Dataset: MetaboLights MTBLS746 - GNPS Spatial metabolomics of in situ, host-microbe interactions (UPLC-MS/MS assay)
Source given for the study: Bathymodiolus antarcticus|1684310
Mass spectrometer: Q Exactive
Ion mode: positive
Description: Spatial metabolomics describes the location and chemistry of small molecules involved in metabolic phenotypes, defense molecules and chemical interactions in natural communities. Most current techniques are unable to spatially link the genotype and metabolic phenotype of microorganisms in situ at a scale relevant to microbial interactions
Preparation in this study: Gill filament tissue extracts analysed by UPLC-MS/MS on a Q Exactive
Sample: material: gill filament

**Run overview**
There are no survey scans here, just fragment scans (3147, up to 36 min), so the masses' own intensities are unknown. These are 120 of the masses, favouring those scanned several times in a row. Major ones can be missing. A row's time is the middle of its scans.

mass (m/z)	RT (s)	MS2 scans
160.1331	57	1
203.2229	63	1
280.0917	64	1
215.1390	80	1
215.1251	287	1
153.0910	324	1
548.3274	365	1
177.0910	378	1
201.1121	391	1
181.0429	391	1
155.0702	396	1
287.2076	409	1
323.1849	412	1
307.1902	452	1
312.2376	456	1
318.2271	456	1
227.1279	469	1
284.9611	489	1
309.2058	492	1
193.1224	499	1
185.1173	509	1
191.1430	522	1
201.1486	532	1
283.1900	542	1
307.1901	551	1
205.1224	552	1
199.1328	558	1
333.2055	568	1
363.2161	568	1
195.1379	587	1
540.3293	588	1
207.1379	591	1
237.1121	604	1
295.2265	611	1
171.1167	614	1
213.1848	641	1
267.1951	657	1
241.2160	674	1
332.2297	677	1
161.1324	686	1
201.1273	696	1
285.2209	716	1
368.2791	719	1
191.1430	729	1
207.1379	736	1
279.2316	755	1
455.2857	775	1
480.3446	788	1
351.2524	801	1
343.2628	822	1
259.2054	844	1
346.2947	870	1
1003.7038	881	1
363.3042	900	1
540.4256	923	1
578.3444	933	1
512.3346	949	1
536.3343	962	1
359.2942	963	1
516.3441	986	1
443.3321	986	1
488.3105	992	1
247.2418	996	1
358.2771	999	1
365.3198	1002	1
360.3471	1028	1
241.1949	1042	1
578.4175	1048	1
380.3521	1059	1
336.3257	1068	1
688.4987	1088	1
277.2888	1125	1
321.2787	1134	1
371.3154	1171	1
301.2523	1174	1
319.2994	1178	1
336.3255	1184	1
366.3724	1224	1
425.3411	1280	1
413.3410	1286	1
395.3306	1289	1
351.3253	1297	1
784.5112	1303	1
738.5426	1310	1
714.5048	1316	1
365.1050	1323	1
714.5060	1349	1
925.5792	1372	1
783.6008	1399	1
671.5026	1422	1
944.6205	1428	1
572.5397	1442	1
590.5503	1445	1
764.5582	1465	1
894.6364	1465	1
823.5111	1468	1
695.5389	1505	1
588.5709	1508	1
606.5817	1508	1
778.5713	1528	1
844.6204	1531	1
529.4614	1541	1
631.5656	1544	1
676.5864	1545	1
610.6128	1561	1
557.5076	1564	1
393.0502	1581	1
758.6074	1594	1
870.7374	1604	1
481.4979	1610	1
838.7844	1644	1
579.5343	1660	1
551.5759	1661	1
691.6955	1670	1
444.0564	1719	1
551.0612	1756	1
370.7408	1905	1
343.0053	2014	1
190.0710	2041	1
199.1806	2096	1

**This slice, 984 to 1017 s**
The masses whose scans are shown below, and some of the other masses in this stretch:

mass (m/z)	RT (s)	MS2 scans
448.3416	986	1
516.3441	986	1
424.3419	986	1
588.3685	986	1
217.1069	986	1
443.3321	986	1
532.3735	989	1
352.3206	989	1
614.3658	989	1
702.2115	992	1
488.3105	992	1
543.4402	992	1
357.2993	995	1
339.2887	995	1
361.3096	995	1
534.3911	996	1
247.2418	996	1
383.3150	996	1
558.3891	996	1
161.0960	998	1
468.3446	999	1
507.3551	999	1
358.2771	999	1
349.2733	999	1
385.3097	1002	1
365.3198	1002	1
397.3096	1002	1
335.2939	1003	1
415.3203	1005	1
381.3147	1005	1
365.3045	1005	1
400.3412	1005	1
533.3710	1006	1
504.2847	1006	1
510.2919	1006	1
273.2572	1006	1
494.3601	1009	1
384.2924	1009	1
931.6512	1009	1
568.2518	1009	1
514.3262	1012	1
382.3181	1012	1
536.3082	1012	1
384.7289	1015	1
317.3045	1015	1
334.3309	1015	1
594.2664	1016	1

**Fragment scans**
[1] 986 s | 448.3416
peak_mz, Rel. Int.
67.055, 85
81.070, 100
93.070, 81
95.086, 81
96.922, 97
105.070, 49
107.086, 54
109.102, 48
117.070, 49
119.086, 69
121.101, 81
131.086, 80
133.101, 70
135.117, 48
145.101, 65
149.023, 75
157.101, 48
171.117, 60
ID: The ion is C27H46NO4+. Confidence 0.97.
Peaks:
- m/z 67.055 C5H7+
- m/z 81.070 C6H9+
- m/z 93.070 C7H9+
- m/z 95.086 C7H11+
- m/z 105.070 C8H9+
- m/z 107.086 C8H11+
- m/z 109.102 C8H13+
- m/z 117.070 C9H9+
- m/z 119.086 C9H11+
- m/z 131.086 C10H11+
- m/z 133.101 C10H13+
- m/z 135.117 C10H15+
- m/z 145.101 C11H13+
- m/z 149.023 C8H5O3+
- m/z 157.101 C12H13+
- m/z 171.117 C13H15+

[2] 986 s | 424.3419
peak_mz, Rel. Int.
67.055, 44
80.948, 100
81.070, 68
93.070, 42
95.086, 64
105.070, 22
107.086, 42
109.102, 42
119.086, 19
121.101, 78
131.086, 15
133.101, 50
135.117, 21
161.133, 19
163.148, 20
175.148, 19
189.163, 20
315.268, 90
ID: Ion C25H46NO4+, likely [M+NH4]+ of C25H42O4; structure open. Confidence 0.93.
Peaks:
- m/z 67.055 C5H7+
- m/z 81.070 C6H9+
- m/z 93.070 C7H9+
- m/z 95.086 C7H11+
- m/z 105.070 C8H9+
- m/z 107.086 C8H11+
- m/z 109.102 C8H13+
- m/z 119.086 C9H11+
- m/z 131.086 C10H11+
- m/z 133.101 C10H13+
- m/z 135.117 C10H15+
- m/z 161.133 C12H17+
- m/z 163.148 C12H19+
- m/z 175.148 C13H19+
- m/z 189.163 C14H21+

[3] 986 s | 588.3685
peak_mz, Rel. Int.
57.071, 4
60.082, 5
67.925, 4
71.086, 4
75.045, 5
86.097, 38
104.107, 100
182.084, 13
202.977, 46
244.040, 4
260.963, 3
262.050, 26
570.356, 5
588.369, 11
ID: Low-mass fragments fit 104.107 C5H14NO+, 86.097 C5H12N+, 75.045 C3H7O2+.

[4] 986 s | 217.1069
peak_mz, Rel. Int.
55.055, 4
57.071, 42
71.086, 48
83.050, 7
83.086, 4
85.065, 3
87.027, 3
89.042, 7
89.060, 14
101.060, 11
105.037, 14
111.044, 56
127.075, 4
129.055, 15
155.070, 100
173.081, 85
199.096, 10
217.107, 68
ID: The ion is C10H17O5+. Confidence 0.99.
Peaks:
- m/z 57.071 C4H9+
- m/z 71.086 C5H11+
- m/z 83.050 C5H7O+
- m/z 89.060 C4H9O2+
- m/z 101.060 C5H9O2+
- m/z 111.044 C6H7O2+
- m/z 129.055 C6H9O3+ (loss of C4H8O2)
- m/z 155.070 C8H11O3+ (loss of C2H6O2)
- m/z 173.081 C8H13O4+ (loss of C2H4O)
- m/z 199.096 C10H15O4+ (loss of H2O)
- m/z 217.107 C10H17O5+ (precursor)

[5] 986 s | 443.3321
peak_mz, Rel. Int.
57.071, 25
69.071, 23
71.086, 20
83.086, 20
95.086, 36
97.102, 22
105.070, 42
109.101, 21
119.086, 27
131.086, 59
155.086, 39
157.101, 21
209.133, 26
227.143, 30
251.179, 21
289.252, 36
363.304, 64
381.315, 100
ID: Low-mass fragments fit 157.101 C12H13+, 155.086 C12H11+, 131.086 C10H11+, 119.086 C9H11+, 109.101 C8H13+, 105.070 C8H9+, 97.102 C7H13+, 95.086 C7H11+, 83.086 C6H11+.

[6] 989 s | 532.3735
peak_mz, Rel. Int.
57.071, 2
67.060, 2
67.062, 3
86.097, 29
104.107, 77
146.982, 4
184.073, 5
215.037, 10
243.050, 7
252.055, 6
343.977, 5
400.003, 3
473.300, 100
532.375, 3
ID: The ion is C26H56NNaO6P+. Confidence 1.00. Likely class: Glycerophospholipids.
Peaks:
- m/z 86.097 C5H12N+
- m/z 104.107 C5H14NO+
- m/z 532.375 C26H56NNaO6P+ (precursor)

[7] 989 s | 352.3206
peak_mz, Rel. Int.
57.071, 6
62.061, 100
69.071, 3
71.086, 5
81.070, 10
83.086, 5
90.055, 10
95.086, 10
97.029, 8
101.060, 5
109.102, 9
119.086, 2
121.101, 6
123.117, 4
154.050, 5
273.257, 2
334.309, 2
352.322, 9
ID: N-acylethanolamine; NAE 20:2; C22H41NO2; [M+H]+.
Peaks:
- m/z 57.071 C4H9+
- m/z 62.061 C2H8NO+
- m/z 71.086 C5H11+
- m/z 81.070 C6H9+
- m/z 83.086 C6H11+
- m/z 90.055 C3H8NO2+
- m/z 95.086 C7H11+
- m/z 97.029 C5H5O2+
- m/z 101.060 C5H9O2+
- m/z 109.102 C8H13+
- m/z 123.117 C9H15+
- m/z 352.322 C22H42NO2+ (precursor)

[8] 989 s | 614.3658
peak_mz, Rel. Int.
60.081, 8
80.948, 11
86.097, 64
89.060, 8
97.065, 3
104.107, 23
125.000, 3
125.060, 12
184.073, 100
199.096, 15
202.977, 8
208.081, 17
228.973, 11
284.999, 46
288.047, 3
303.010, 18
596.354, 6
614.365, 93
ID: Low-mass fragments fit 125.060 C7H9O2+, 104.107 C5H14NO+, 89.060 C4H9O2+, 86.097 C5H12N+, 60.081 C3H10N+.

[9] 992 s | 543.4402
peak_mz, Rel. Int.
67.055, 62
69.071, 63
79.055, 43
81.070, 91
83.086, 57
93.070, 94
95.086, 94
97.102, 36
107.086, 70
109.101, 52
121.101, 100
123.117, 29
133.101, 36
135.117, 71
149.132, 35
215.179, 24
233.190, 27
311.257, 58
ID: The ion is C35H59O4+. Confidence 0.99. Likely class: Glycerolipids.
Peaks:
- m/z 67.055 C5H7+
- m/z 69.071 C5H9+
- m/z 79.055 C6H7+
- m/z 81.070 C6H9+
- m/z 83.086 C6H11+
- m/z 93.070 C7H9+
- m/z 95.086 C7H11+
- m/z 97.102 C7H13+
- m/z 107.086 C8H11+
- m/z 109.101 C8H13+
- m/z 123.117 C9H15+
- m/z 133.101 C10H13+
- m/z 135.117 C10H15+
- m/z 149.132 C11H17+
- m/z 215.179 C16H23+
- m/z 233.190 C16H25O+

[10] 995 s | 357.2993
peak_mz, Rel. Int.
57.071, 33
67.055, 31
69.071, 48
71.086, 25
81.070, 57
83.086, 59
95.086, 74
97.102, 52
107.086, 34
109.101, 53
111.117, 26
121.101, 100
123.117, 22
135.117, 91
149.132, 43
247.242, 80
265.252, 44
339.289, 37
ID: Lipid MG 18:1 (C21H40O4, [M+H]+); chains and positions are not fixed. Confidence 0.97.
Peaks:
- m/z 57.071 C4H9+
- m/z 67.055 C5H7+
- m/z 69.071 C5H9+
- m/z 71.086 C5H11+
- m/z 81.070 C6H9+
- m/z 83.086 C6H11+
- m/z 95.086 C7H11+
- m/z 97.102 C7H13+
- m/z 107.086 C8H11+
- m/z 109.101 C8H13+
- m/z 111.117 C8H15+
- m/z 123.117 C9H15+
- m/z 135.117 C10H15+
- m/z 149.132 C11H17+
- m/z 247.242 C18H31+

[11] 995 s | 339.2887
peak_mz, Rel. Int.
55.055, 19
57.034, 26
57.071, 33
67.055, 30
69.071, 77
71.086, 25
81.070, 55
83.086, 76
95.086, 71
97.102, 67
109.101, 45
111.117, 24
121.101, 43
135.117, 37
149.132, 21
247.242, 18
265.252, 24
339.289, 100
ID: Appears at about the same time as scan 10, and the two masses fit one molecule, C21H40O4, as [M+H]+ there and [M+H-H2O]+ here. That would make the ion C21H39O3+.
Peaks:
- m/z 55.055 C4H7+
- m/z 57.034 C3H5O+
- m/z 57.071 C4H9+
- m/z 67.055 C5H7+
- m/z 69.071 C5H9+
- m/z 71.086 C5H11+
- m/z 81.070 C6H9+
- m/z 83.086 C6H11+
- m/z 95.086 C7H11+
- m/z 97.102 C7H13+
- m/z 109.101 C8H13+
- m/z 111.117 C8H15+
- m/z 135.117 C10H15+
- m/z 149.132 C11H17+
- m/z 247.242 C18H31+ (loss of C3H8O3)
- m/z 339.289 C21H39O3+ (precursor)

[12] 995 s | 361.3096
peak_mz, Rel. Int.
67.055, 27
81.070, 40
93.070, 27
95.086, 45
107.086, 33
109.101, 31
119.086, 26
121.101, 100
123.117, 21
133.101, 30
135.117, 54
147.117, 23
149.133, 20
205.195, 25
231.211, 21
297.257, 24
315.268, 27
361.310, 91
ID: Probably FA 24:4, C24H40O2, as [M+H]+. Confidence 0.80.
Peaks:
- m/z 67.055 C5H7+
- m/z 81.070 C6H9+
- m/z 93.070 C7H9+
- m/z 95.086 C7H11+
- m/z 107.086 C8H11+
- m/z 109.101 C8H13+
- m/z 119.086 C9H11+
- m/z 123.117 C9H15+
- m/z 133.101 C10H13+
- m/z 135.117 C10H15+
- m/z 147.117 C11H15+
- m/z 149.133 C11H17+
- m/z 205.195 C15H25+
- m/z 231.211 C17H27+
- m/z 361.310 C24H41O2+ (precursor)

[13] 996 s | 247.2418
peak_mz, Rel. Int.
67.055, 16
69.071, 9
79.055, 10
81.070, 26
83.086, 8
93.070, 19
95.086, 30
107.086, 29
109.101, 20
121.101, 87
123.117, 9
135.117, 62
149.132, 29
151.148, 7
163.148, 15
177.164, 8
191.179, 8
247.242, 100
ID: The ion is C18H31+. Confidence 1.00.
Peaks:
- m/z 67.055 C5H7+
- m/z 69.071 C5H9+
- m/z 79.055 C6H7+
- m/z 81.070 C6H9+
- m/z 83.086 C6H11+
- m/z 93.070 C7H9+
- m/z 95.086 C7H11+
- m/z 107.086 C8H11+
- m/z 109.101 C8H13+
- m/z 123.117 C9H15+
- m/z 135.117 C10H15+
- m/z 149.132 C11H17+ (loss of C7H14)
- m/z 151.148 C11H19+ (loss of C7H12)
- m/z 163.148 C12H19+ (loss of C6H12)
- m/z 177.164 C13H21+ (loss of C5H10)
- m/z 191.179 C14H23+ (loss of C4H8)
- m/z 247.242 C18H31+ (precursor)

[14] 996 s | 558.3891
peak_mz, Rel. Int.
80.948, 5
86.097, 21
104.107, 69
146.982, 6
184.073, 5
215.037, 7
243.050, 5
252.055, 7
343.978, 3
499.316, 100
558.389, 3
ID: Ion C28H58NNaO6P+, likely [M+Na]+ of C28H58NO6P; structure open. Confidence 0.97. Likely class: Glycerophospholipids.
Peaks:
- m/z 86.097 C5H12N+
- m/z 104.107 C5H14NO+
- m/z 146.982 C2H5NaO4P+
- m/z 499.316 C25H49NaO6P+ (loss of C3H9N)
- m/z 558.389 C28H58NNaO6P+ (precursor)

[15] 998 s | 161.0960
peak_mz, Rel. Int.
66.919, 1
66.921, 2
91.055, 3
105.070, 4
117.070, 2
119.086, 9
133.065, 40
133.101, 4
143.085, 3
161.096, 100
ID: The ion is C11H13O+. Confidence 1.00.
Peaks:
- m/z 91.055 C7H7+ (loss of C4H6O)
- m/z 105.070 C8H9+ (loss of C3H4O)
- m/z 119.086 C9H11+ (loss of C2H2O)
- m/z 133.065 C9H9O+ (loss of C2H4)
- m/z 133.101 C10H13+ (loss of CO)
- m/z 143.085 C11H11+ (loss of H2O)
- m/z 161.096 C11H13O+ (precursor)

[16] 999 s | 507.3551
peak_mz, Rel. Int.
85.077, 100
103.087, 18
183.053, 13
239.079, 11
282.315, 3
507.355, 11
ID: Low-mass fragments fit 103.087 C4H11N2O+, 85.077 C4H9N2+.

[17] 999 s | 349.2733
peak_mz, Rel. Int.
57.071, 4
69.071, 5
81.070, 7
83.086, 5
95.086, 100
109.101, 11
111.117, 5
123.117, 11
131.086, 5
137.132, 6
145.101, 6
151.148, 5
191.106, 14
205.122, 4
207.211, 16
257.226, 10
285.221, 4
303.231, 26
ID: The ion is C22H37O3+. Confidence 0.99.
Peaks:
- m/z 57.071 C4H9+
- m/z 69.071 C5H9+
- m/z 81.070 C6H9+
- m/z 83.086 C6H11+
- m/z 95.086 C7H11+
- m/z 109.101 C8H13+
- m/z 111.117 C8H15+
- m/z 123.117 C9H15+
- m/z 131.086 C10H11+
- m/z 137.132 C10H17+
- m/z 145.101 C11H13+
- m/z 151.148 C11H19+
- m/z 191.106 C12H15O2+
- m/z 205.122 C13H17O2+
- m/z 207.211 C15H27+
- m/z 285.221 C20H29O+

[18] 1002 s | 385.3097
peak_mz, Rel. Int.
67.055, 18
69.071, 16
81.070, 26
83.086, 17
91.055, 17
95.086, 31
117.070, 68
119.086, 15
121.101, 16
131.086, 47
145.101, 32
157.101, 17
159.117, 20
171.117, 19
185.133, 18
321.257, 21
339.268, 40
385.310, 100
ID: Best ion formula, uncertain: C26H41O2+. Confidence 0.80.
Peaks:
- m/z 67.055 C5H7+
- m/z 69.071 C5H9+
- m/z 81.070 C6H9+
- m/z 83.086 C6H11+
- m/z 91.055 C7H7+
- m/z 95.086 C7H11+
- m/z 117.070 C9H9+
- m/z 119.086 C9H11+
- m/z 131.086 C10H11+
- m/z 145.101 C11H13+
- m/z 157.101 C12H13+
- m/z 159.117 C12H15+
- m/z 171.117 C13H15+
- m/z 185.133 C14H17+
- m/z 385.310 C26H41O2+ (precursor)

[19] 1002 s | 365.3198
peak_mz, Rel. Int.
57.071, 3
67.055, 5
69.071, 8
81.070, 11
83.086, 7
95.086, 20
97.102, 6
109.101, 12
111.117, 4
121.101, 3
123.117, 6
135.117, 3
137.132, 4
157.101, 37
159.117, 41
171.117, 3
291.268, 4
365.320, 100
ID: Best ion formula, uncertain: C27H41+. Confidence 0.78.
Peaks:
- m/z 57.071 C4H9+
- m/z 67.055 C5H7+
- m/z 69.071 C5H9+
- m/z 81.070 C6H9+
- m/z 83.086 C6H11+
- m/z 95.086 C7H11+
- m/z 97.102 C7H13+
- m/z 109.101 C8H13+
- m/z 111.117 C8H15+
- m/z 123.117 C9H15+
- m/z 135.117 C10H15+
- m/z 137.132 C10H17+
- m/z 157.101 C12H13+
- m/z 159.117 C12H15+
- m/z 171.117 C13H15+
- m/z 365.320 C27H41+ (precursor)

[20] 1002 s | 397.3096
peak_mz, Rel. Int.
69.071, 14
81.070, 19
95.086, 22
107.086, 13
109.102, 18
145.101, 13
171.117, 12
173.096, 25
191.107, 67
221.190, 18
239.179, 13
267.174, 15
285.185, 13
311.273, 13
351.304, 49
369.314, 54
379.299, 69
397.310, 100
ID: The ion is C27H41O2+. Confidence 1.00. Likely class: Steroids and steroid derivatives.
Peaks:
- m/z 69.071 C5H9+
- m/z 81.070 C6H9+
- m/z 95.086 C7H11+
- m/z 107.086 C8H11+
- m/z 109.102 C8H13+
- m/z 145.101 C11H13+
- m/z 171.117 C13H15+
- m/z 173.096 C12H13O+
- m/z 191.107 C12H15O2+
- m/z 221.190 C15H25O+
- m/z 239.179 C18H23+
- m/z 267.174 C19H23O+
- m/z 397.310 C27H41O2+ (precursor)

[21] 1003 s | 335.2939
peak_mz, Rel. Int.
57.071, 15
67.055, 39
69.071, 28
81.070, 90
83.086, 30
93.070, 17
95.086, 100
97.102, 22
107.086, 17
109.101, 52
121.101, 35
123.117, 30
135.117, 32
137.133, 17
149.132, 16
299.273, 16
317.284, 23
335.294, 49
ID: Level 3: related to the [M+H-2H2O]+ ion of 8-hydroxy-8-(3-octyloxiran-2-yl)octanoic acid, CCCCCCCCC1OC1C(O)CCCCCCC(=O)O, with +C4H8 (+56.0626 Da). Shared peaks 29, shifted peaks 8. That gives C22H39O2+. Suggests C4H8 more (longer chain). Treat the relationship as a lead only.
Peaks:
- m/z 57.071 C4H9+
- m/z 67.055 C5H7+
- m/z 69.071 C5H9+
- m/z 81.070 C6H9+
- m/z 83.086 C6H11+
- m/z 93.070 C7H9+
- m/z 95.086 C7H11+
- m/z 97.102 C7H13+
- m/z 107.086 C8H11+
- m/z 109.101 C8H13+
- m/z 123.117 C9H15+
- m/z 135.117 C10H15+
- m/z 137.133 C10H17+
- m/z 149.132 C11H17+
- m/z 299.273 C22H35+ (loss of 2 H2O)
- m/z 317.284 C22H37O+ (loss of H2O)
- m/z 335.294 C22H39O2+ (precursor)

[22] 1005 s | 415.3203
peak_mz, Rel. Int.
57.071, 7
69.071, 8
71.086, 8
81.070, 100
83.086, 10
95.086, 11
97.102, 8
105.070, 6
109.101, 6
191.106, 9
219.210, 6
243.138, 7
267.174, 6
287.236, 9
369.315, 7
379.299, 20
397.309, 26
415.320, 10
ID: The ion is C27H43O3+. Confidence 1.00.
Peaks:
- m/z 57.071 C4H9+
- m/z 69.071 C5H9+
- m/z 71.086 C5H11+
- m/z 81.070 C6H9+
- m/z 83.086 C6H11+
- m/z 95.086 C7H11+
- m/z 97.102 C7H13+
- m/z 105.070 C8H9+
- m/z 109.101 C8H13+
- m/z 191.106 C12H15O2+
- m/z 219.210 C16H27+
- m/z 243.138 C16H19O2+
- m/z 415.320 C27H43O3+ (precursor)

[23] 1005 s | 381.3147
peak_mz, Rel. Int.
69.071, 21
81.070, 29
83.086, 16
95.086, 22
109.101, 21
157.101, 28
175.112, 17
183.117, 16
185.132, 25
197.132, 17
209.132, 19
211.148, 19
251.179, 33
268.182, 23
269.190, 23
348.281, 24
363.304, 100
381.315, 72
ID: The ion is C27H41O+. Confidence 1.00. Likely class: Steroids and steroid derivatives.
Structure candidates for C27H44O3 [M+H-2H2O]+, most likely first:
- 1alpha,25-Dihydroxy-previtamin D3, CC1=C(C=CC2=CCCC3(C)C2CCC3C(C)CCCC(C)(C)O)CC(O)CC1O (6%)
- CC(CCCC(C)(C)O)C1CCC2C3=CC=C4CC(O)CC(O)C4(C)C3CCC21C (5%)
- other (89%)
Peaks:
- m/z 69.071 C5H9+
- m/z 81.070 C6H9+
- m/z 83.086 C6H11+
- m/z 95.086 C7H11+
- m/z 109.101 C8H13+
- m/z 157.101 C12H13+
- m/z 175.112 C12H15O+
- m/z 183.117 C14H15+
- m/z 185.132 C14H17+
- m/z 197.132 C15H17+
- m/z 209.132 C16H17+
- m/z 381.315 C27H41O+ (precursor)

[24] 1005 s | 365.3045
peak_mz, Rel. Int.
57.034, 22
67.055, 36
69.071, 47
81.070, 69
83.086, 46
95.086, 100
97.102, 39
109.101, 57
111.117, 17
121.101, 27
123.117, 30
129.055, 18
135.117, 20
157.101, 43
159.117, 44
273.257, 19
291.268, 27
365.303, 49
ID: The ion is C23H41O3+. Confidence 0.99. Likely class: Glycerolipids.
Peaks:
- m/z 57.034 C3H5O+
- m/z 67.055 C5H7+
- m/z 69.071 C5H9+
- m/z 81.070 C6H9+
- m/z 83.086 C6H11+
- m/z 95.086 C7H11+
- m/z 97.102 C7H13+
- m/z 109.101 C8H13+
- m/z 111.117 C8H15+
- m/z 123.117 C9H15+
- m/z 129.055 C6H9O3+
- m/z 135.117 C10H15+
- m/z 157.101 C12H13+
- m/z 159.117 C12H15+
- m/z 365.303 C23H41O3+ (precursor)

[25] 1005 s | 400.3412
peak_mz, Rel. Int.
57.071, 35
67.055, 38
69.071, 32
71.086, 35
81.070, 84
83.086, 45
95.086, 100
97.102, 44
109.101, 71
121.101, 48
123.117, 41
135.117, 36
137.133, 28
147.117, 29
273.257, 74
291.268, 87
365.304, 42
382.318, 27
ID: Tentatively the lipid MG 20:2 (C23H42O4, [M+NH4]+). Confidence 0.91.
Peaks:
- m/z 57.071 C4H9+
- m/z 67.055 C5H7+
- m/z 69.071 C5H9+
- m/z 71.086 C5H11+
- m/z 81.070 C6H9+
- m/z 83.086 C6H11+
- m/z 95.086 C7H11+
- m/z 97.102 C7H13+
- m/z 109.101 C8H13+
- m/z 123.117 C9H15+
- m/z 135.117 C10H15+
- m/z 137.133 C10H17+
- m/z 147.117 C11H15+

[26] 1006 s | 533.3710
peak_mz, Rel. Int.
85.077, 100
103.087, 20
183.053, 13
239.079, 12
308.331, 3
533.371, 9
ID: Best ion formula, uncertain: C27H54N2O6P+. This ion alone may not settle the call. Confidence 0.64.
Peaks:
- m/z 85.077 C4H9N2+
- m/z 103.087 C4H11N2O+
- m/z 183.053 C4H12N2O4P+
- m/z 239.079 C7H16N2O5P+
- m/z 533.371 C27H54N2O6P+ (precursor)

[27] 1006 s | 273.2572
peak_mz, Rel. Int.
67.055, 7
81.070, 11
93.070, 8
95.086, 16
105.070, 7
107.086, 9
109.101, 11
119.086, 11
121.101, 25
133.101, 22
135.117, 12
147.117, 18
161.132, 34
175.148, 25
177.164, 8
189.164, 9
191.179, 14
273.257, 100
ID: The ion is C20H33+. Confidence 1.00.
Peaks:
- m/z 67.055 C5H7+
- m/z 81.070 C6H9+
- m/z 93.070 C7H9+
- m/z 95.086 C7H11+
- m/z 105.070 C8H9+
- m/z 107.086 C8H11+
- m/z 109.101 C8H13+
- m/z 119.086 C9H11+
- m/z 133.101 C10H13+
- m/z 135.117 C10H15+
- m/z 147.117 C11H15+
- m/z 161.132 C12H17+
- m/z 175.148 C13H19+ (loss of C7H14)
- m/z 177.164 C13H21+ (loss of C7H12)
- m/z 189.164 C14H21+ (loss of C6H12)
- m/z 191.179 C14H23+ (loss of C6H10)
- m/z 273.257 C20H33+ (precursor)

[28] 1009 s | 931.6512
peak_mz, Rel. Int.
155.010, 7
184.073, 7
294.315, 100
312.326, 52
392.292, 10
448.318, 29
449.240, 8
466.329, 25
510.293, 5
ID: Best ion formula, uncertain: C46H97N2O12P2+.

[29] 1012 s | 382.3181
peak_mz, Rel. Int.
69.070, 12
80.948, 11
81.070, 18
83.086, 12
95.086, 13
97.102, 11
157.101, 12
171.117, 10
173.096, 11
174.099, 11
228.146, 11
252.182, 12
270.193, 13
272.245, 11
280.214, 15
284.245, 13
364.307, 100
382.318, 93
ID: Low-mass fragments fit 157.101 C12H13+, 97.102 C7H13+, 95.086 C7H11+, 83.086 C6H11+, 81.070 C6H9+, 69.070 C5H9+.

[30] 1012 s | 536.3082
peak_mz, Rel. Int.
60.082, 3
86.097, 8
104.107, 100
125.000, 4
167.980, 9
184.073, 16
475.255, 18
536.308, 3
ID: Low-mass fragments fit 104.107 C5H14NO+, 86.097 C5H12N+.

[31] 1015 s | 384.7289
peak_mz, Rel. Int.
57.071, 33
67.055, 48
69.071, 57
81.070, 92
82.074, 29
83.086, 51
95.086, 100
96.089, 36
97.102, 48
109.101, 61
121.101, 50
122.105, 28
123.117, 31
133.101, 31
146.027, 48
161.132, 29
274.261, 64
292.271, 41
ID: Low-mass fragments fit 161.132 C12H17+, 133.101 C10H13+, 123.117 C9H15+, 109.101 C8H13+, 97.102 C7H13+, 95.086 C7H11+, 83.086 C6H11+, 81.070 C6H9+, 69.071 C5H9+.

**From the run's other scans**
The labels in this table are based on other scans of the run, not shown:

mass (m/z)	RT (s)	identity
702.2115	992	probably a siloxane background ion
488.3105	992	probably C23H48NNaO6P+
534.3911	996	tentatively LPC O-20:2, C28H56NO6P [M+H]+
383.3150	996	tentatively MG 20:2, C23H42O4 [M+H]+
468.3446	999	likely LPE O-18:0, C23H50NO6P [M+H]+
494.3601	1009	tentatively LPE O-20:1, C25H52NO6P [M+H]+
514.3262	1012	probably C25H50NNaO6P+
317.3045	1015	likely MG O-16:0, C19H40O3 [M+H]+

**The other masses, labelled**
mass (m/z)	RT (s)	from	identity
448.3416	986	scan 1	C27H46NO4+
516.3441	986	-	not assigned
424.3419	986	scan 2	probably C25H42O4 [M+NH4]+
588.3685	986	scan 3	not assigned
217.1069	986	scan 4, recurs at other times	C10H17O5+ (perhaps background, or a peak's tail)
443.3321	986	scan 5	not assigned
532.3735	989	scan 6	C26H56NNaO6P+
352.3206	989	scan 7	NAE 20:2, C22H41NO2 [M+H]+
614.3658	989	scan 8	not assigned
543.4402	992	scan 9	C35H59O4+
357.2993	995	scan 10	MG 18:1, C21H40O4 [M+H]+
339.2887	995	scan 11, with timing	probably [M+H-H2O]+ of the molecule that gives 357.2993 (MG 18:1)
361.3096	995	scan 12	likely FA 24:4, C24H40O2 [M+H]+
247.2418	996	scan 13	C18H31+
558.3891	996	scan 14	probably C28H58NO6P [M+Na]+
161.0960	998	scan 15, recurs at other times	C11H13O+ (perhaps background, or a peak's tail)
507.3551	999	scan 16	not assigned
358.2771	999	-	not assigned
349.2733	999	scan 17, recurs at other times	C22H37O3+ (perhaps background, or a peak's tail)
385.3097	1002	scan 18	tentatively C26H41O2+
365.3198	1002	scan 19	tentatively C27H41+
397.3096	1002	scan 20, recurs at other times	C27H41O2+ (perhaps background, or a peak's tail)
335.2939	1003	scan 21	C22H39O2+
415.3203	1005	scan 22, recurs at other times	C27H43O3+ (perhaps background, or a peak's tail)
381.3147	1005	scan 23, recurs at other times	C27H41O+ (perhaps background, or a peak's tail)
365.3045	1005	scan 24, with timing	probably [M+H-H2O]+ of the molecule that gives 400.3412 (tentatively MG 20:2)
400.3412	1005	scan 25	tentatively MG 20:2, C23H42O4 [M+NH4]+
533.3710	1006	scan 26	tentatively C27H54N2O6P+
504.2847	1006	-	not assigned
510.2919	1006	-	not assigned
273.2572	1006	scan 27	C20H33+
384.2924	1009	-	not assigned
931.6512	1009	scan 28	tentatively C46H97N2O12P2+
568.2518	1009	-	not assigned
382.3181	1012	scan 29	not assigned
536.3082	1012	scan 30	not assigned
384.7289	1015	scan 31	not assigned
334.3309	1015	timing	probably [M+NH4]+ of the molecule that gives 317.3045 (likely MG O-16:0)
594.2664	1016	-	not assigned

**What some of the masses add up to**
- At 995 s, 2 masses probably come from one molecule, MG 18:1 (C21H40O4): 357.2993 [M+H]+ and 339.2887 [M+H-H2O]+.
- At 1005 s, 2 masses probably come from one molecule, tentatively MG 20:2 (C23H42O4): 400.3412 [M+NH4]+ and 365.3045 [M+H-H2O]+.
- At 1015 s, 2 masses probably come from one molecule, likely MG O-16:0 (C19H40O3): 317.3045 [M+H]+ and 334.3309 [M+NH4]+.